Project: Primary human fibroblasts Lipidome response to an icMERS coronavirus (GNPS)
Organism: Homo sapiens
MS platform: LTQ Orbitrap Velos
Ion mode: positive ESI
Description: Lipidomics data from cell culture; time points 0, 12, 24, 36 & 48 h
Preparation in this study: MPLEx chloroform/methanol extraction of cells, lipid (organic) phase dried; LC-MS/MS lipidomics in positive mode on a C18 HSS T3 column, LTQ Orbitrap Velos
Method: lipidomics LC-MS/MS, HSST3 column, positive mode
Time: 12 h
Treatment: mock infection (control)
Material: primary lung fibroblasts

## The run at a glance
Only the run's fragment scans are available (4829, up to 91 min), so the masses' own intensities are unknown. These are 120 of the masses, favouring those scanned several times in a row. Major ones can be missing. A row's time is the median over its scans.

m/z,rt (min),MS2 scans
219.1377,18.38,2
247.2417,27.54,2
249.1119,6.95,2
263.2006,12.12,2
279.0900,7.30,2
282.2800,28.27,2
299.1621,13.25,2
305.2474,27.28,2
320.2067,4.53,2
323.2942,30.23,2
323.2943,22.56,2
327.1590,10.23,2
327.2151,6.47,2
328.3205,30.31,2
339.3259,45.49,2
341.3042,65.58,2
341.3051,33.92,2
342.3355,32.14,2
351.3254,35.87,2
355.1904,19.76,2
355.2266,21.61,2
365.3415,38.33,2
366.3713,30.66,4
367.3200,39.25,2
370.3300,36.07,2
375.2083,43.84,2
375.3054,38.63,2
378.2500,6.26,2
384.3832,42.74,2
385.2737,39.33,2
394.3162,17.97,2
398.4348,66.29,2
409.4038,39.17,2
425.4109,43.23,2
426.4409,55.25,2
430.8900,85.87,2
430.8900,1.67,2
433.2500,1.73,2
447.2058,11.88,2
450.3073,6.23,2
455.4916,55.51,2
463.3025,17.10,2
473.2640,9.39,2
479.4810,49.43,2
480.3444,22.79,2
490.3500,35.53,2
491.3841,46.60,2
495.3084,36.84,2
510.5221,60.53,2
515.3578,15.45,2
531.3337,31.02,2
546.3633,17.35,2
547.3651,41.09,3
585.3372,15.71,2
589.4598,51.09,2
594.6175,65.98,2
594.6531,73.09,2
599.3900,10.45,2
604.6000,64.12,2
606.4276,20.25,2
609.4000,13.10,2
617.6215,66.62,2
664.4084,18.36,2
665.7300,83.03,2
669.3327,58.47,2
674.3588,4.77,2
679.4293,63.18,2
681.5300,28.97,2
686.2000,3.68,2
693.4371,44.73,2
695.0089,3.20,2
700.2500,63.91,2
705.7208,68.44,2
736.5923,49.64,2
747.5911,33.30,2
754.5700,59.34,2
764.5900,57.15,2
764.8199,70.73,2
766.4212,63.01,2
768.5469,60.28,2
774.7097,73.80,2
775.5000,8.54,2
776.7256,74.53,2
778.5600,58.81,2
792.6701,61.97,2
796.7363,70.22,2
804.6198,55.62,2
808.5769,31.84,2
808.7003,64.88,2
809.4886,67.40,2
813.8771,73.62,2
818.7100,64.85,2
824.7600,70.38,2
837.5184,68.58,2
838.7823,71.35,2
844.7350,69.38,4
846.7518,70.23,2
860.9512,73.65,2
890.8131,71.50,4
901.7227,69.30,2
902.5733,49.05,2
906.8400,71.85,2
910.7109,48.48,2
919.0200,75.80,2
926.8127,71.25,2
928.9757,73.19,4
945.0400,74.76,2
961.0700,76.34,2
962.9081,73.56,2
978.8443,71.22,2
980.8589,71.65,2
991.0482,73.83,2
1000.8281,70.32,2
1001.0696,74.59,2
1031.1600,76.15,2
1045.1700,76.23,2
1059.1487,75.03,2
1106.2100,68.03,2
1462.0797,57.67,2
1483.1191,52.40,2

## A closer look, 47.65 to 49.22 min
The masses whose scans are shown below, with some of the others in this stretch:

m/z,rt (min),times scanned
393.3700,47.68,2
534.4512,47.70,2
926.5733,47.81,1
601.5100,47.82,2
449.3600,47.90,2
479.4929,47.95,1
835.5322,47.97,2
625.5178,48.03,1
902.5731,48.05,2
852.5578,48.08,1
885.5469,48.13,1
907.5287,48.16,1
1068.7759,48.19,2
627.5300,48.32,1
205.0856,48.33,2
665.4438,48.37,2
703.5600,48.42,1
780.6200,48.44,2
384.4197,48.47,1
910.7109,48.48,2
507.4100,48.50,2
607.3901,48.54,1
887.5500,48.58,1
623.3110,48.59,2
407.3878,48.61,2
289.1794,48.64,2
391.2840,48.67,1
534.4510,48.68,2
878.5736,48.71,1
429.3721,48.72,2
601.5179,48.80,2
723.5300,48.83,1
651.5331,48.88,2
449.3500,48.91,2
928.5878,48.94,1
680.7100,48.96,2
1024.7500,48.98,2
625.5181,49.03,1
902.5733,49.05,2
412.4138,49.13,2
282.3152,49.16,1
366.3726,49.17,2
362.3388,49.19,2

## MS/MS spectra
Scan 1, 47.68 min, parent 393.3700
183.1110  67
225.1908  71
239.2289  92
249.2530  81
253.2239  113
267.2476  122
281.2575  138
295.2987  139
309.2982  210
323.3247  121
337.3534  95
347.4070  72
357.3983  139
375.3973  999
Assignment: Best ion formula, uncertain: C26H49O2+. This scan alone may not settle the call. Some main peaks are unassigned, so the spectrum may be mixed.

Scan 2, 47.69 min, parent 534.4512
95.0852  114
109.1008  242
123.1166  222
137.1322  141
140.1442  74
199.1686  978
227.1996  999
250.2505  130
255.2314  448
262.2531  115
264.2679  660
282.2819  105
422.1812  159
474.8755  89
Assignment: Best ion formula, uncertain: C33H60NO4+.
Assigned peaks:
  264.2679 C18H34N+
  262.2531 C18H32N+
  255.2314 C16H31O2+
  250.2505 C17H32N+
  227.1996 C14H27O2+
  199.1686 C12H23O2+
  140.1442 C9H18N+
  137.1322 C10H17+
  123.1166 C9H15+
  109.1008 C8H13+
  95.0852 C7H11+

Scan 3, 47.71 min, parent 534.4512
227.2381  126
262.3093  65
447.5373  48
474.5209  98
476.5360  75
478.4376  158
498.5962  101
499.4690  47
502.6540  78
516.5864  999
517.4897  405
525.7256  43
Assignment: Best ion formula, uncertain: C33H60NO4+. This scan alone may not settle the call.

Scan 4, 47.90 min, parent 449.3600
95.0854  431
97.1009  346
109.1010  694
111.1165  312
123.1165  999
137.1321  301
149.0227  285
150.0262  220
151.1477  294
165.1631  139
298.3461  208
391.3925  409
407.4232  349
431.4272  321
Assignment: Ranked ion formulas (unconfirmed): C28H49O4+, score 0.23. Low-mass fragments fit 165.1631 C12H21+, 151.1477 C11H19+, 137.1321 C10H17+, 123.1165 C9H15+, 111.1165 C8H15+, 109.1010 C8H13+, 97.1009 C7H13+, 95.0854 C7H11+.

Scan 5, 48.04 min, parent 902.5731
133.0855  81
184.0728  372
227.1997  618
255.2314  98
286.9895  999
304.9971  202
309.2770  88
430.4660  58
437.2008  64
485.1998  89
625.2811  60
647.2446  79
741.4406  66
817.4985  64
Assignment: Best ion formula, uncertain: C47H85NO13P+. Another ion of the same compound would help confirm this.
Assigned peaks:
  817.4985 C46H74O10P+
  309.2770 C20H37O2+
  255.2314 C16H31O2+
  227.1997 C14H27O2+
  184.0728 C5H15NO4P+

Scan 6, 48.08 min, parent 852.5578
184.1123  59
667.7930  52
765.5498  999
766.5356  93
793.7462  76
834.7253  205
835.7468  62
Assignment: Best ion formula, uncertain: C43H83NO13P+.
Assigned peaks:
  184.1123 C13H14N+

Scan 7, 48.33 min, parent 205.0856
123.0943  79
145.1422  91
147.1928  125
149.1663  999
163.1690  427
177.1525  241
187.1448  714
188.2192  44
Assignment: Ion formula C12H13O3+; adduct and structure open. This scan alone may not settle the call. Some main peaks are unassigned, so the spectrum may be mixed.

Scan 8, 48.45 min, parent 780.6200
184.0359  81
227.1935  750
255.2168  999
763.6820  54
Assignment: Ion formula C42H86NO11+; adduct and structure open. This scan alone may not settle the call.

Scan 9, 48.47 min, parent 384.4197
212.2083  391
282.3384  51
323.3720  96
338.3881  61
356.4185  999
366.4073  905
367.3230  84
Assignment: Best ion formula, uncertain: C25H54NO+. This scan alone may not settle the call.

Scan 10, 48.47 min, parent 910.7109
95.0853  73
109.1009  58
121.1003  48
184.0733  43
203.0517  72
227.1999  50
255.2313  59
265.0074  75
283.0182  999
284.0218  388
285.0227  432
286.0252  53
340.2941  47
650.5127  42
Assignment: Low-mass fragments fit 109.1009 C8H13+, 95.0853 C7H11+.

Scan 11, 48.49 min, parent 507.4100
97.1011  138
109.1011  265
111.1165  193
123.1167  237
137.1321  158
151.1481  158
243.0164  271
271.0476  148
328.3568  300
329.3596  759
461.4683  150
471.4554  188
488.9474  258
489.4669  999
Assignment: Low-mass fragments fit 151.1481 C11H19+, 137.1321 C10H17+, 123.1167 C9H15+, 111.1165 C8H15+, 109.1011 C8H13+, 97.1011 C7H13+.

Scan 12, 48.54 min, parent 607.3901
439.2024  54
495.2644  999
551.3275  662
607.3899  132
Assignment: Best ion formula, uncertain: C38H56O4P+.
Assigned peaks:
  607.3899 C38H56O4P+ precursor
  551.3275 C34H48O4P+ (loss of C4H8)
  495.2644 C30H40O4P+
  439.2024 C26H32O4P+
Possible structures for C38H55O4P [M+H]+ (probability):
  CC(C)(C)c1ccc(OP(=O)(Oc2ccc(C(C)(C)C)cc2C(C)(C)C)Oc2ccc(C(C)(C)C)cc2C(C)(C)C)cc1 (in silico) 0.14
  not listed 0.86

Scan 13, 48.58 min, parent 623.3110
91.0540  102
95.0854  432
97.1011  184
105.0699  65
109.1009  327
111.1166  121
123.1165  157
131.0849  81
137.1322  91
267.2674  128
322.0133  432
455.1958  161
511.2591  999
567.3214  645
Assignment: Low-mass fragments fit 137.1322 C10H17+, 131.0849 C10H11+, 123.1165 C9H15+, 111.1166 C8H15+, 109.1009 C8H13+, 105.0699 C8H9+, 97.1011 C7H13+, 95.0854 C7H11+, 91.0540 C7H7+.

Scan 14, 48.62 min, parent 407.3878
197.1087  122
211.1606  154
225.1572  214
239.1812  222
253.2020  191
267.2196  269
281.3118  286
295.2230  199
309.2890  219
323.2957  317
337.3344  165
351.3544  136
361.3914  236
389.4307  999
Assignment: Ion formula C27H51O2+; adduct and structure open. This scan alone may not settle the call. Some main peaks are unassigned, so the spectrum may be mixed.

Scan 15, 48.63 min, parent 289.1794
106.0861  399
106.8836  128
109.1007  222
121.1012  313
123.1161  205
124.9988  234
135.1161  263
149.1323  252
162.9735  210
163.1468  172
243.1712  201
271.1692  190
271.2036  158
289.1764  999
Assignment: Ion formula C18H25O3+; adduct and structure open.
Assigned peaks:
  289.1764 C18H25O3+ precursor
  271.1692 C18H23O2+ (loss of H2O)
  163.1468 C12H19+
  149.1323 C11H17+
  135.1161 C10H15+
  123.1161 C9H15+
  121.1012 C9H13+
  109.1007 C8H13+
Possible structures (probability):
  CC1C2CCC3=CC(=O)C=CC3(C)C2CCC1(C)C(=O)O as [M+H]+ 0.10
  CC(C)=CCCC(C)=CCCC(C)=CC=C(C(=O)O)C(=O)O as [M+H-H2O]+ 0.03
  not listed 0.87

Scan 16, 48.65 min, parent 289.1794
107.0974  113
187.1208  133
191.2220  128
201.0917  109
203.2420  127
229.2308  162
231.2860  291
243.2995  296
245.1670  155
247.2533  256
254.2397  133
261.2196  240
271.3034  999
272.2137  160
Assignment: Best ion formula, uncertain: C18H25O3+. This scan alone may not settle the call. Some main peaks are unassigned, so the spectrum may be mixed.

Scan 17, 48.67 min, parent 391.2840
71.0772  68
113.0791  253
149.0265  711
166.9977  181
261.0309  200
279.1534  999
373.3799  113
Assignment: C24H39O4+; most likely C24H38O4 as [M+H]+. No structure assigned. Some main peaks are unassigned, so the spectrum may be mixed.

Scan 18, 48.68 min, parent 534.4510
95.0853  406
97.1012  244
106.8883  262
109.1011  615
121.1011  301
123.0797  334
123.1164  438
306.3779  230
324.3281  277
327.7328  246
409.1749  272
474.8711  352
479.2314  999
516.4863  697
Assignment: Low-mass fragments fit 123.1164 C9H15+, 121.1011 C9H13+, 109.1011 C8H13+, 97.1012 C7H13+, 95.0853 C7H11+.

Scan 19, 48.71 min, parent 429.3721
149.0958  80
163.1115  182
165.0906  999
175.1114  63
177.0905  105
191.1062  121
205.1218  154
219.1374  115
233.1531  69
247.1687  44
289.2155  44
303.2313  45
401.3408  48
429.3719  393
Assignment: Ion formula C29H49O2+; adduct and structure open.
Assigned peaks:
  429.3719 C29H49O2+ precursor
  401.3408 C27H45O2+ (loss of C2H4)
  303.2313 C20H31O2+
  289.2155 C19H29O2+
  247.1687 C16H23O2+
  233.1531 C15H21O2+
  219.1374 C14H19O2+
  205.1218 C13H17O2+
  191.1062 C12H15O2+
  177.0905 C11H13O2+
  175.1114 C12H15O+
  165.0906 C10H13O2+
  163.1115 C11H15O+
  149.0958 C10H13O+

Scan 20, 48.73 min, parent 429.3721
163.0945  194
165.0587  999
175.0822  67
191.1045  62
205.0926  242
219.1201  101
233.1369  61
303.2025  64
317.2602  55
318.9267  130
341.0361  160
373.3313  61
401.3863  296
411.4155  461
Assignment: Ion formula C29H49O2+; adduct and structure open. This scan alone may not settle the call. Some main peaks are unassigned, so the spectrum may be mixed.

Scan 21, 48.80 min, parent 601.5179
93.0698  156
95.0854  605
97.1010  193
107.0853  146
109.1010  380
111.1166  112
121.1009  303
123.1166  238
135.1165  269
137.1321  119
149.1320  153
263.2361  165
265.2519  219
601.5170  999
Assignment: C39H69O4+; most likely C39H70O5 as [M+H-H2O]+. No structure assigned.
Assigned peaks:
  601.5170 C39H69O4+ precursor
  265.2519 C18H33O+
  263.2361 C18H31O+
  149.1320 C11H17+
  137.1321 C10H17+
  135.1165 C10H15+
  123.1166 C9H15+
  121.1009 C9H13+
  111.1166 C8H15+
  109.1010 C8H13+
  107.0853 C8H11+
  97.1010 C7H13+
  95.0854 C7H11+
  93.0698 C7H9+

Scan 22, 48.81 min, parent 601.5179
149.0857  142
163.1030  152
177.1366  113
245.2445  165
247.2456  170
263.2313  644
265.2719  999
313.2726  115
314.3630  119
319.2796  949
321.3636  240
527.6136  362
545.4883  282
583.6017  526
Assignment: Best ion formula, uncertain: C39H69O4+.

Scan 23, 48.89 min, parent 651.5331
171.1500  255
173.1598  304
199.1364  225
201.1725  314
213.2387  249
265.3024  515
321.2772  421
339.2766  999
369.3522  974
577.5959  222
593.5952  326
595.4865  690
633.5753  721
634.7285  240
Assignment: Best ion formula, uncertain: C43H71O4+. This scan alone may not settle the call.

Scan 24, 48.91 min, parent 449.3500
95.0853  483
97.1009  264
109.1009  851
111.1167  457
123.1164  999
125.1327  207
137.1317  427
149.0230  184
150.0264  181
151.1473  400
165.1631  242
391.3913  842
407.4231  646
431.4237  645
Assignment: Low-mass fragments fit 165.1631 C12H21+, 125.1327 C9H17+, 123.1164 C9H15+, 111.1167 C8H15+, 109.1009 C8H13+, 97.1009 C7H13+, 95.0853 C7H11+.

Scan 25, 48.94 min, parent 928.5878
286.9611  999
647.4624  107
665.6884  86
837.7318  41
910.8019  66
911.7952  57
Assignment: Best ion formula, uncertain: C49H87NO13P+.
Assigned peaks:
  647.4624 C35H68O8P+

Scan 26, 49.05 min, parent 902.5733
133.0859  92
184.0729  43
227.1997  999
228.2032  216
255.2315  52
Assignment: Probably PI 38:5, C47H81O13P, as [M+NH4]+. Another ion of the same compound would help confirm this.
Assigned peaks:
  255.2315 C16H31O2+
  227.1997 C14H27O2+
  184.0729 C5H15NO4P+

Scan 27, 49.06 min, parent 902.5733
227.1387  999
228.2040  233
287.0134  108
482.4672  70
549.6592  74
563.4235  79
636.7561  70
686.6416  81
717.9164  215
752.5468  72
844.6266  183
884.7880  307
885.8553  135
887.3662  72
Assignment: Best ion formula, uncertain: C47H85NO13P+.
Assigned peaks:
  563.4235 C34H60O4P+
  287.0134 C7H12O10P+
  227.1387 C9H24O4P+

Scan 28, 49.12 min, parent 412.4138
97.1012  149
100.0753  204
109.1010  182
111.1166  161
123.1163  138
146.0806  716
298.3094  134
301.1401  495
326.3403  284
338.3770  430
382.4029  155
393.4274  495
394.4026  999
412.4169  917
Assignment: C26H54NO2+; most likely C26H53NO2 as [M+H]+. No structure assigned. This scan alone may not settle the call.
Assigned peaks:
  412.4169 C26H54NO2+ precursor
  394.4026 C26H52NO+ (loss of H2O)
  382.4029 C25H52NO+ (loss of CH2O)
  338.3770 C23H48N+ (loss of C3H6O2)
  326.3403 C21H44NO+ (loss of C5H10O)
  298.3094 C19H40NO+
  123.1163 C9H15+
  111.1166 C8H15+
  109.1010 C8H13+
  100.0753 C5H10NO+
  97.1012 C7H13+

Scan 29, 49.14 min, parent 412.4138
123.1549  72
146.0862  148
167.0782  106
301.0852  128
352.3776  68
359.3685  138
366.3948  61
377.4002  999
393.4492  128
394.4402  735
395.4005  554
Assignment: Best ion formula, uncertain: C26H54NO2+.

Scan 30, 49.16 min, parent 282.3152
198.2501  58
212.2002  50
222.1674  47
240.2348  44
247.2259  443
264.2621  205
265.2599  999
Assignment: Best ion formula, uncertain: C19H40N+. This scan alone may not settle the call. Some main peaks are unassigned, so the spectrum may be mixed.

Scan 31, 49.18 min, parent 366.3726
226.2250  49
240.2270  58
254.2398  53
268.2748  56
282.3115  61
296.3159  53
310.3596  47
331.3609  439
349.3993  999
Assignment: Ion formula C24H48NO+; adduct and structure open. This scan alone may not settle the call. Some main peaks are unassigned, so the spectrum may be mixed.

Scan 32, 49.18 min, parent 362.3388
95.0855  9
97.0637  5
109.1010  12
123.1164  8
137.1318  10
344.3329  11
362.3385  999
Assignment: Best ion formula, uncertain: C24H44NO+. This scan alone may not settle the call.
Assigned peaks:
  362.3385 C24H44NO+ precursor
  344.3329 C24H42N+ (loss of H2O)
  137.1318 C10H17+
  123.1164 C9H15+
  109.1010 C8H13+
  97.0637 C6H9O+
  95.0855 C7H11+

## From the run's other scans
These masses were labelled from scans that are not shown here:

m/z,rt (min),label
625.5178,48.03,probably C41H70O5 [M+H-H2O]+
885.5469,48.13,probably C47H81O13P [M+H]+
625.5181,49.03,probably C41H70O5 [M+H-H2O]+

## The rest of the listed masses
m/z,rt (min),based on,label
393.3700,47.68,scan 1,tentatively C26H49O2+ (the spectrum may be mixed)
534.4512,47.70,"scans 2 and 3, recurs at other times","tentatively C33H60NO4+ (perhaps background, or a peak's tail)"
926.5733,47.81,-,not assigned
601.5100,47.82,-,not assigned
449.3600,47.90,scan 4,not assigned
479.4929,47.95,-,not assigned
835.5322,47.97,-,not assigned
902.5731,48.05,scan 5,tentatively C47H85NO13P+
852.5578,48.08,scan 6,tentatively C43H83NO13P+
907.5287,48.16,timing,probably [M+Na]+ of the molecule that gives 885.5469 (C47H81O13P)
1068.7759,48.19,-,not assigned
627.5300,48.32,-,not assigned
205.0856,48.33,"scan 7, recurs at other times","probably C12H13O3+ (the spectrum may be mixed) (perhaps background, or a peak's tail)"
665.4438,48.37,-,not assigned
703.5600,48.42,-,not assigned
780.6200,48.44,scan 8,probably C42H86NO11+
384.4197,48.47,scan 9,tentatively C25H54NO+
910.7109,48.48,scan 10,not assigned
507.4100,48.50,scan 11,not assigned
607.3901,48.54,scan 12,tentatively C38H56O4P+
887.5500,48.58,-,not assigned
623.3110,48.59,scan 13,not assigned
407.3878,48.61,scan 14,probably C27H51O2+ (the spectrum may be mixed)
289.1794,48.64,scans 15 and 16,C18H25O3+
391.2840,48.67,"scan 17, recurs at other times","probably C24H38O4 [M+H]+ (the spectrum may be mixed) (perhaps background, or a peak's tail)"
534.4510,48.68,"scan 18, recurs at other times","not assigned (perhaps background, or a peak's tail)"
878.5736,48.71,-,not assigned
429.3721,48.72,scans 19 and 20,C29H49O2+
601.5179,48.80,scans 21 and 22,probably C39H70O5 [M+H-H2O]+
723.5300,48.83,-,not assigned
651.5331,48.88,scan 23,tentatively C43H71O4+
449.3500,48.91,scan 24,not assigned
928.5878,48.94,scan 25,tentatively C49H87NO13P+
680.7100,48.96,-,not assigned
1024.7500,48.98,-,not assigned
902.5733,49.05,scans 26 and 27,"likely PI 38:5, C47H81O13P [M+NH4]+"
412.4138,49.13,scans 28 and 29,probably C26H53NO2 [M+H]+
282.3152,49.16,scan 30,tentatively C19H40N+ (the spectrum may be mixed)
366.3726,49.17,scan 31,probably C24H48NO+ (the spectrum may be mixed)
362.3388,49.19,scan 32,tentatively C24H44NO+

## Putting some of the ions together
- At 48.13 min, 2 masses probably come from one molecule, C47H81O13P: 885.5469 [M+H]+ and 907.5287 [M+Na]+.